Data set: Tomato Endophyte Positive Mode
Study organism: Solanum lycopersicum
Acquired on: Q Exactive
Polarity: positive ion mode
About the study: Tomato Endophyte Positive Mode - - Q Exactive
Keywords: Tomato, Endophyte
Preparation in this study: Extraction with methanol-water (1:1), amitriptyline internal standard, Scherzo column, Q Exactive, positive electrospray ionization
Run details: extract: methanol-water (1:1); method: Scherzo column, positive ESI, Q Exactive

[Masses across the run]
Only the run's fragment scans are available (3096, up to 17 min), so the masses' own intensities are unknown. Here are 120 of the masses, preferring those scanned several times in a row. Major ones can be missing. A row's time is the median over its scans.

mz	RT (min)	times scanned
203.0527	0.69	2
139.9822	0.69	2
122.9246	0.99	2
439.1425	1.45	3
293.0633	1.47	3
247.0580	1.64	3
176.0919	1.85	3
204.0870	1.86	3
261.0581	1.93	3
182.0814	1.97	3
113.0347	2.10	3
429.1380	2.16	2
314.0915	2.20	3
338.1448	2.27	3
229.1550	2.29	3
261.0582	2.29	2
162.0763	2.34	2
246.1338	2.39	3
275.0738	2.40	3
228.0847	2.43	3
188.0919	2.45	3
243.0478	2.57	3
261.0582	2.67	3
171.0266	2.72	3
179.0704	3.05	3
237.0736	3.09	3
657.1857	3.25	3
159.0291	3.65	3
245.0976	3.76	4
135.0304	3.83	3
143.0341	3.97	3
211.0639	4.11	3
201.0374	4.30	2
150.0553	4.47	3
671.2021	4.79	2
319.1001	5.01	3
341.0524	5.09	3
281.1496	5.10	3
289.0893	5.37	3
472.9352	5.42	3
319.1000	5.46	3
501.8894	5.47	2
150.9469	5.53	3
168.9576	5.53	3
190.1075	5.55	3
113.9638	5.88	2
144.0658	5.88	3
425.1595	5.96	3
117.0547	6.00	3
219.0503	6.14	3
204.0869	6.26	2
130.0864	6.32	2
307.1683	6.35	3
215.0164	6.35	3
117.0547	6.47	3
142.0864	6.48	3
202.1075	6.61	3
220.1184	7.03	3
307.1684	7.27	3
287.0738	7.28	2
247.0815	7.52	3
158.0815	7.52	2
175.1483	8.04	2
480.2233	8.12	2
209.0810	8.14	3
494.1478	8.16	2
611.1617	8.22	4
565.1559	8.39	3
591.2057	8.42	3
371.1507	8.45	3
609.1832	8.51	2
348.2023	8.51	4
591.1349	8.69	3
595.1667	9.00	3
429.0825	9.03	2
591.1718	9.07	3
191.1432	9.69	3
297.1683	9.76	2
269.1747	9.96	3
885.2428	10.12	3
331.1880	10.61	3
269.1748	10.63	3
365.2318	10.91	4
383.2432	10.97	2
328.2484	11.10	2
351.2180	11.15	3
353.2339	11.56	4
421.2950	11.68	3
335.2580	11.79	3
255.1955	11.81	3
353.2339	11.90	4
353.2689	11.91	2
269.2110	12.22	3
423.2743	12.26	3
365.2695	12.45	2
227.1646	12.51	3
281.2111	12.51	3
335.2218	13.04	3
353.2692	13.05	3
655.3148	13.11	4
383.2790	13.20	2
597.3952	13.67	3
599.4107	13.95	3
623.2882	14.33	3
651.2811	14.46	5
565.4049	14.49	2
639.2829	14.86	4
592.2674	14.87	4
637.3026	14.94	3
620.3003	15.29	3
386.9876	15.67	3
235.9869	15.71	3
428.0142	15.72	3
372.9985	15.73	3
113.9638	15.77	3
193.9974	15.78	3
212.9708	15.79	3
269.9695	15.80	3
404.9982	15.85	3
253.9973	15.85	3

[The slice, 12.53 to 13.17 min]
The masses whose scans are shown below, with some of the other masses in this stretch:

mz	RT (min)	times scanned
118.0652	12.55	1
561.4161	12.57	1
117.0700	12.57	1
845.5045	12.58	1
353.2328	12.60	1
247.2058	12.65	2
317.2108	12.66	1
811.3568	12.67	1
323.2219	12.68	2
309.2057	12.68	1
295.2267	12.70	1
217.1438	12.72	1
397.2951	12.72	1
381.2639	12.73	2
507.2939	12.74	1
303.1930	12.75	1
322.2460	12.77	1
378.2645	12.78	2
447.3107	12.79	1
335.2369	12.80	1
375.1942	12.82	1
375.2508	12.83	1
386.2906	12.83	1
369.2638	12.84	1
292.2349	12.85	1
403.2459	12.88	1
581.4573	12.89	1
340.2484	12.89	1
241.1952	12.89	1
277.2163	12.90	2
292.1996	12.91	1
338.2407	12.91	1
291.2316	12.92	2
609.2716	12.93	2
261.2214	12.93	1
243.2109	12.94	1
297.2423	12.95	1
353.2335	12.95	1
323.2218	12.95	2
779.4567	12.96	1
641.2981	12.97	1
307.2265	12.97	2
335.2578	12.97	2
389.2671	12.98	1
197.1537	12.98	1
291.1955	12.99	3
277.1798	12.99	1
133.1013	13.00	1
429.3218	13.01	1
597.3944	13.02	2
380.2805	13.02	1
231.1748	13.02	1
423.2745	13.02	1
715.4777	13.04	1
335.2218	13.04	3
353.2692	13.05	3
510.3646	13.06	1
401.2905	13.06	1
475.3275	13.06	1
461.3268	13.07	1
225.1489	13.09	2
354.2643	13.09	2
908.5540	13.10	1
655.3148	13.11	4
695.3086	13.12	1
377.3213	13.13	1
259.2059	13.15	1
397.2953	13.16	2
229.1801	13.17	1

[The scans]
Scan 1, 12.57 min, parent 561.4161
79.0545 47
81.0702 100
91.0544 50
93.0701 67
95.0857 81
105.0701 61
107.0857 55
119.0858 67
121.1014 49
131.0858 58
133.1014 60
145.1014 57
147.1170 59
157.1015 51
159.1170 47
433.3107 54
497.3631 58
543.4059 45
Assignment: Tentative composition C34H57O6+.

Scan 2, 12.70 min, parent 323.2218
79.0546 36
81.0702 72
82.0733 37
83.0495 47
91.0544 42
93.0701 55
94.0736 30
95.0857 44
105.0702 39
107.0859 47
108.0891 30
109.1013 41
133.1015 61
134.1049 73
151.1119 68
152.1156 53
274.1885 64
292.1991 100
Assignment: Likely formula C19H30O4 ([M+H]+, ion C19H31O4+).

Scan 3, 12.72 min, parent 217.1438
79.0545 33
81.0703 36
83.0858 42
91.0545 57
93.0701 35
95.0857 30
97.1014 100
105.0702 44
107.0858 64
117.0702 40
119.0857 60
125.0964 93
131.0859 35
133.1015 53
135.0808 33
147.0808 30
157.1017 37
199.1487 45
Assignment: Tentatively the lipid MG 8:0;O (C11H22O5, [M+H-H2O]+).

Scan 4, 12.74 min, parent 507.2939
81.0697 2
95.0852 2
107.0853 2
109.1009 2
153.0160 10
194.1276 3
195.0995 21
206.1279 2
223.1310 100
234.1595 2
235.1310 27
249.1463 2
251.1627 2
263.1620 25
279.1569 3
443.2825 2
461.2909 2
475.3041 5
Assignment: Formula candidates: C26H44NaO8+, score 0.11.

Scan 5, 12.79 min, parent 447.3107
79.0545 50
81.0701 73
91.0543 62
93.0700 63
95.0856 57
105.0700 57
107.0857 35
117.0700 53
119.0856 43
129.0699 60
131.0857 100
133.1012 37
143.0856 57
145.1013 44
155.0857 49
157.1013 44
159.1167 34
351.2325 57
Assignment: The ion is C27H43O5+.

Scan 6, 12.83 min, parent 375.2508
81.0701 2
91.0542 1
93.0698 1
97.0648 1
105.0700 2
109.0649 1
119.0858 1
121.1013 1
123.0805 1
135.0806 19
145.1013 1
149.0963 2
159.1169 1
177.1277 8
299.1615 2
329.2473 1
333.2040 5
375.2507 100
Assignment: Mass differences fit C3H6 to 333.2040. Tentative composition C21H36NaO4+. Another ion of the same compound would help confirm this.

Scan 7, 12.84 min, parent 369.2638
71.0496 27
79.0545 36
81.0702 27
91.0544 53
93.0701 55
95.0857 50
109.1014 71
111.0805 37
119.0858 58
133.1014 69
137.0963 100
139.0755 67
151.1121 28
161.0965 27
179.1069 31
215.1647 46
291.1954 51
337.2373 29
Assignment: The ion is C21H37O5+.

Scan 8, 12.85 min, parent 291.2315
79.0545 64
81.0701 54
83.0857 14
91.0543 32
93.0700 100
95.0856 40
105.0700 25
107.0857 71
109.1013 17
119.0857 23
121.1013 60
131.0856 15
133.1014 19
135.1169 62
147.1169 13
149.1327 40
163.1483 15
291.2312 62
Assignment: The ion is C19H31O2+.

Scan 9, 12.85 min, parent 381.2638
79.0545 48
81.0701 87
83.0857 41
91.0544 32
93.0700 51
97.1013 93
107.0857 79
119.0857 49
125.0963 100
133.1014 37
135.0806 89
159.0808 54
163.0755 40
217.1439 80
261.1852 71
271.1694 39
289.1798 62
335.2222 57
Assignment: The ion is C22H37O5+.

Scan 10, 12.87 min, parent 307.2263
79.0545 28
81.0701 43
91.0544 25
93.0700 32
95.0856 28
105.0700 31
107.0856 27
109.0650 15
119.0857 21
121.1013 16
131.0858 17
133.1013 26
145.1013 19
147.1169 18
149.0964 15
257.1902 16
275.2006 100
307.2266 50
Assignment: The ion is C19H31O3+.
Chance of each structure for C19H30O3 [M+H]+: 0.10 CCC=CCC1C(=O)C=CC1CCCCCCCC(=O)OC; 0.90 not listed

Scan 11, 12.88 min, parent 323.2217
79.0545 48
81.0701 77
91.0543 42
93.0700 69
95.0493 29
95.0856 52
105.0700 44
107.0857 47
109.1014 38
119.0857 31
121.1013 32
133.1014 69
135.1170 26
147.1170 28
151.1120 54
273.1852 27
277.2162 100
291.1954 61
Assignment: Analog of FA 18:3;O; mass difference +27.9949, +CO. (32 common, 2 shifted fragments) So [M+H]+ of C19H30O4. Treat the relationship as a lead only.

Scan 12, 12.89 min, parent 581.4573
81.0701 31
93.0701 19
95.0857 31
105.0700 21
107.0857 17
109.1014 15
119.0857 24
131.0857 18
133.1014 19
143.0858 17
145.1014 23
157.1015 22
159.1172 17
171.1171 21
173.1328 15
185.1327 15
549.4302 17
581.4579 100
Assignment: The ion is C38H61O4+.

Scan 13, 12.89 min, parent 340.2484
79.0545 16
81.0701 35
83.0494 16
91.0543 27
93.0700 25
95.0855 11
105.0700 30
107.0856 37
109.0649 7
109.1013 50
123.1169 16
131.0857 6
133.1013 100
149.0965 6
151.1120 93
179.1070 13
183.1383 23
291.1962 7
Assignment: Comes out with scan 11, and the two masses fit one molecule, C19H30O4, as [M+H]+ there and [M+NH4]+ here. That would make the ion C19H34NO4+.

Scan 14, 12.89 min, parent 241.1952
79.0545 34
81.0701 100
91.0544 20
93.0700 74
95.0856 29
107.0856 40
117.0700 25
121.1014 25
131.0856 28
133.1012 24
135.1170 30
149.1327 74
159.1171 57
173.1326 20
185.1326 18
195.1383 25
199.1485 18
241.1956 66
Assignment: The ion is C18H25+.

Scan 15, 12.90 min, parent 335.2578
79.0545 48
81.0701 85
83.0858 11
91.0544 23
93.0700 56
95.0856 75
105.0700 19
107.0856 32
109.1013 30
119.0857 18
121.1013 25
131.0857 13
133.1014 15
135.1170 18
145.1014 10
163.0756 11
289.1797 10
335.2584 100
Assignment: Tentatively the lipid MG 18:3 (C21H36O4, [M+H-H2O]+).

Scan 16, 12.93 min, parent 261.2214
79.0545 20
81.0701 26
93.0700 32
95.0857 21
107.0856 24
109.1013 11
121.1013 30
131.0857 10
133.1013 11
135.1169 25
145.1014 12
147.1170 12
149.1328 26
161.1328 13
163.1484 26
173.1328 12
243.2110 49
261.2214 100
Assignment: The ion is C18H29O+. Class: Fatty Acyls.

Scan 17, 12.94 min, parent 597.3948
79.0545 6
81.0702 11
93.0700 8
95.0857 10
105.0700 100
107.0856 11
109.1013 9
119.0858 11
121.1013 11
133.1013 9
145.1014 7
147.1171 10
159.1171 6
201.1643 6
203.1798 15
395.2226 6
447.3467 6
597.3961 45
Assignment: Tentative composition C40H53O4+.

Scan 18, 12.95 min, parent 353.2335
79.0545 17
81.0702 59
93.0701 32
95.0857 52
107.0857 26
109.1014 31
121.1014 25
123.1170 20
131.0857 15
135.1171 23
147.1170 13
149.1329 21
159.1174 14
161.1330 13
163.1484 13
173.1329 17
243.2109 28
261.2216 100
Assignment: The ion is C20H33O5+. Another ion of the same compound would help confirm this.

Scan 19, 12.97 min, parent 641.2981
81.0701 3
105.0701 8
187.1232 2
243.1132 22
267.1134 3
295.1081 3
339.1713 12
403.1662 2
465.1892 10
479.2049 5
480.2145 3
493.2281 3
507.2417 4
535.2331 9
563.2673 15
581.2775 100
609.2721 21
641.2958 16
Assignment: Likely formula C36H40N4O7 ([M+H]+, ion C36H41N4O7+). Class: Tetrapyrroles and derivatives.

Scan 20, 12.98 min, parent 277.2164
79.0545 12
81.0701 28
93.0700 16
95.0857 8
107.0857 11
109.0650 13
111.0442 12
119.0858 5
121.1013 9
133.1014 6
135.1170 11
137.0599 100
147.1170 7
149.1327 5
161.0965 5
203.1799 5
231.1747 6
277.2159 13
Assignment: The ion is C18H29O2+. Class: Fatty Acyls.

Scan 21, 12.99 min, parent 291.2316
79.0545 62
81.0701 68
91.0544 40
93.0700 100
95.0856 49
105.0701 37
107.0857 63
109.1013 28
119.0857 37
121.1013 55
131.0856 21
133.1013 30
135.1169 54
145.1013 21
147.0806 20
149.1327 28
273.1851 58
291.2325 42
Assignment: The ion is C19H31O2+.

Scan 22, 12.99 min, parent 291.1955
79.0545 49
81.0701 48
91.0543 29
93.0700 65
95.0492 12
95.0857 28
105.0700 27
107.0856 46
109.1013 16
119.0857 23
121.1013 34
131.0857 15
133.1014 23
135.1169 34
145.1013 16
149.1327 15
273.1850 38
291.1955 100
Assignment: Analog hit: FA 18:4+1O | CCC=CCC1C(=O)C=CC1CCCCCCCC(=O)O | [M+H-H2O]+ | delta +15.9949 | +O. 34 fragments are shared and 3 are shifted. Ion formula C18H27O3+. Probably an extra oxygen (hydroxylated or oxidized form); the site is not known. The link is tentative.

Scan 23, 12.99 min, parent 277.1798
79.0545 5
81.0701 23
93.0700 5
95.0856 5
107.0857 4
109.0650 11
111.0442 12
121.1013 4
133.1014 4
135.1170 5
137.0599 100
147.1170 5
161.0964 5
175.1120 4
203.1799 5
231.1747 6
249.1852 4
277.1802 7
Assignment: The ion is C17H25O3+.

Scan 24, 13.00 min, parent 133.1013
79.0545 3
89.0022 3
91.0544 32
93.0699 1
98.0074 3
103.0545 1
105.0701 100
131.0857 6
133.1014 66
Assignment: The ion is C10H13+.

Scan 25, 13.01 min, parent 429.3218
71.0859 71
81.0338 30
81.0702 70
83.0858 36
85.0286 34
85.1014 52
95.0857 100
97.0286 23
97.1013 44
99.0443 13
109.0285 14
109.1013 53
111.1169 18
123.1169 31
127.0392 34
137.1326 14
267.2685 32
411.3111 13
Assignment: The ion is C24H45O6+.

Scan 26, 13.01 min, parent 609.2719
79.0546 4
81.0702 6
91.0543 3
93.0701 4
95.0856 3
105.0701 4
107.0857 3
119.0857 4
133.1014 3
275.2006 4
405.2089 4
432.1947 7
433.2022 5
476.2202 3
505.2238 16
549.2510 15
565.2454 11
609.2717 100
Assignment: Mass differences fit C2H4O2 to 549.2510. Small ions: 119.0857 C9H11+, 105.0701 C8H9+, 93.0701 C7H9+, 81.0702 C6H9+, 79.0546 C6H7+.

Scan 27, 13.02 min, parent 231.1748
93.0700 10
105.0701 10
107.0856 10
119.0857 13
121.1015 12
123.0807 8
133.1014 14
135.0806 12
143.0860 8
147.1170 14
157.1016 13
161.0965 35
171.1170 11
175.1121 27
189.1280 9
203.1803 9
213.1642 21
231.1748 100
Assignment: The ion is C16H23O+.

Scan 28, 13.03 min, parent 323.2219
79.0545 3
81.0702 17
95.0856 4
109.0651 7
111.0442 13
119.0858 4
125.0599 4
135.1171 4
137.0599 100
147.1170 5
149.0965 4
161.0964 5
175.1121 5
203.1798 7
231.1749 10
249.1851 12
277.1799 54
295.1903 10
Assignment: The ion is C19H31O4+.

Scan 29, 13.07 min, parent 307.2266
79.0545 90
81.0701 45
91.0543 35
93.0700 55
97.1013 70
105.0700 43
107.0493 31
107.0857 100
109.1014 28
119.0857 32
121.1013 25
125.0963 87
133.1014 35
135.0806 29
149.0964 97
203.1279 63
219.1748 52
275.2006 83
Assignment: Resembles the [M+H]+ spectrum of FA 18:4;O (m/z 293.2111); the precursor differs by +CH2. (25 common, 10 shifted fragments) Likely C19H30O3, observed as [M+H]+. Reads as one more CH2 (methylated form or homolog). The link is tentative.

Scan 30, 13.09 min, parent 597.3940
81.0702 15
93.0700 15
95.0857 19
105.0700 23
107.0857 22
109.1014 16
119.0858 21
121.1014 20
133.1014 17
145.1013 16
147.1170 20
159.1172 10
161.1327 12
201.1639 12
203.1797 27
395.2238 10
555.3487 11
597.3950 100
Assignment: Tentative composition C40H53O4+.

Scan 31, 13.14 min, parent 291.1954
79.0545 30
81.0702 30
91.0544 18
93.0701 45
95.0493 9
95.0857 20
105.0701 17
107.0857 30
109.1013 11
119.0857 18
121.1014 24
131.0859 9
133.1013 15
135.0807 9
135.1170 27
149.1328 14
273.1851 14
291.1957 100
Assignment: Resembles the [M+H-H2O]+ spectrum of FA 18:3;O (m/z 277.2162); the precursor differs by +O -H2. (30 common, 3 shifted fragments) Ion formula C18H27O3+. Most simply CH2 oxidized to a carbonyl, position undetermined. The link is tentative.

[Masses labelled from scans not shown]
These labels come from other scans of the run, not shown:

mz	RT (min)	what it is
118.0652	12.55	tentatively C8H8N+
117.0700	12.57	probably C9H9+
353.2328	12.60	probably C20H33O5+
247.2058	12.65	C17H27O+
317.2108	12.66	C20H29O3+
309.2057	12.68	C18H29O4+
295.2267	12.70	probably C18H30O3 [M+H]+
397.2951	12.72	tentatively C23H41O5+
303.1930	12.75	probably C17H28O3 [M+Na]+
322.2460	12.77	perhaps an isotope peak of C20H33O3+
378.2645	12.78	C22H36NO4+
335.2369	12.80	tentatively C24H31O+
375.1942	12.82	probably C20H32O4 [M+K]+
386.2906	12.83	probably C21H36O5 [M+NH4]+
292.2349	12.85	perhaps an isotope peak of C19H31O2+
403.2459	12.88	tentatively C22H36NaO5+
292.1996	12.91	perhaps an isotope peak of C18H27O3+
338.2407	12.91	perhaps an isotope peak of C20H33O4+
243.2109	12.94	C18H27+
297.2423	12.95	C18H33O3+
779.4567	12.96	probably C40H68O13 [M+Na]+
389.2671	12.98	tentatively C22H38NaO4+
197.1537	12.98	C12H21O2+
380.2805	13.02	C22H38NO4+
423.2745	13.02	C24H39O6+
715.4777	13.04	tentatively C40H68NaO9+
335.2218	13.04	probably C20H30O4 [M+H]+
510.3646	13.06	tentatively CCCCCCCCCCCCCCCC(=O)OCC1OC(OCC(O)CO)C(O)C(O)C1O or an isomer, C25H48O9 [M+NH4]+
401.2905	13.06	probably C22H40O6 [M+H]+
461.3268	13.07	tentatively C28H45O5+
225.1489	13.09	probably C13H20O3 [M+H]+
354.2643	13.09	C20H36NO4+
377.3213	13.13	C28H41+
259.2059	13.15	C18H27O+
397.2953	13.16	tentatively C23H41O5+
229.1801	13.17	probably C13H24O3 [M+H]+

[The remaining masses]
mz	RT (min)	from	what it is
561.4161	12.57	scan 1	tentatively C34H57O6+
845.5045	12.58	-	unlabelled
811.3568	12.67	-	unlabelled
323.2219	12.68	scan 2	probably C19H30O4 [M+H]+
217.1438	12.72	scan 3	tentatively MG 8:0;O, C11H22O5 [M+H-H2O]+
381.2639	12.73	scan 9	C22H37O5+
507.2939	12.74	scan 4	unlabelled
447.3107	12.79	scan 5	C27H43O5+
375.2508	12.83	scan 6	tentatively C21H36NaO4+
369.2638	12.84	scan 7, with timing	probably [M+H]+ of the molecule that gives 386.2906 (C21H36O5)
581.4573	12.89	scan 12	C38H61O4+
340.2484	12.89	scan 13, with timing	probably [M+NH4]+ of the molecule that gives 323.2218 (C19H30O4)
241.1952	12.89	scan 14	C18H25+
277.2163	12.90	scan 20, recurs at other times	C18H29O2+ (perhaps background, or a peak's tail)
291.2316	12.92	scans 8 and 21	C19H31O2+
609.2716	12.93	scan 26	unlabelled
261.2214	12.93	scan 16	C18H29O+
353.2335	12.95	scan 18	probably C20H33O5+
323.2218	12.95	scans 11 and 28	probably C19H30O4 [M+H]+
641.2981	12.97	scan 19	probably C36H40N4O7 [M+H]+
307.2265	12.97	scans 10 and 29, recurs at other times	probably C19H30O3 [M+H]+ (perhaps background, or a peak's tail)
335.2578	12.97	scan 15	tentatively MG 18:3, C21H36O4 [M+H-H2O]+
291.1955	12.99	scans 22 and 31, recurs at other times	C18H27O3+ (perhaps background, or a peak's tail)
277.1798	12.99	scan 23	C17H25O3+
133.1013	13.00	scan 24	C10H13+
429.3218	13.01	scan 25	C24H45O6+
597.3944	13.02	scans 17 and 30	tentatively C40H53O4+
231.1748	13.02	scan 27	C16H23O+
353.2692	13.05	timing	probably [M+H]+ of the molecule that gives 335.2578 (tentatively MG 18:3)
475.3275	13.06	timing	probably [M+H-H2O]+ of the molecule that gives 510.3646 (C25H48O9)
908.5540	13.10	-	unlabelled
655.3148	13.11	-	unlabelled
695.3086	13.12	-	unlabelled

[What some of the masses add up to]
- At 12.83 min, 2 masses probably come from one molecule, C21H36O5: 386.2906 [M+NH4]+ and 369.2638 [M+H]+.
- At 12.95 min, 2 masses probably come from one molecule, C19H30O4: 323.2218 [M+H]+ and 340.2484 [M+NH4]+.
- At 12.97 min, 2 masses probably come from one molecule, tentatively MG 18:3 (C21H36O4): 335.2578 [M+H-H2O]+ and 353.2692 [M+H]+.
- At 13.06 min, 2 masses probably come from one molecule, tentatively CCCCCCCCCCCCCCCC(=O)OCC1OC(OCC(O)CO)C(O)C(O)C1O or an isomer (C25H48O9): 510.3646 [M+NH4]+ and 475.3275 [M+H-H2O]+.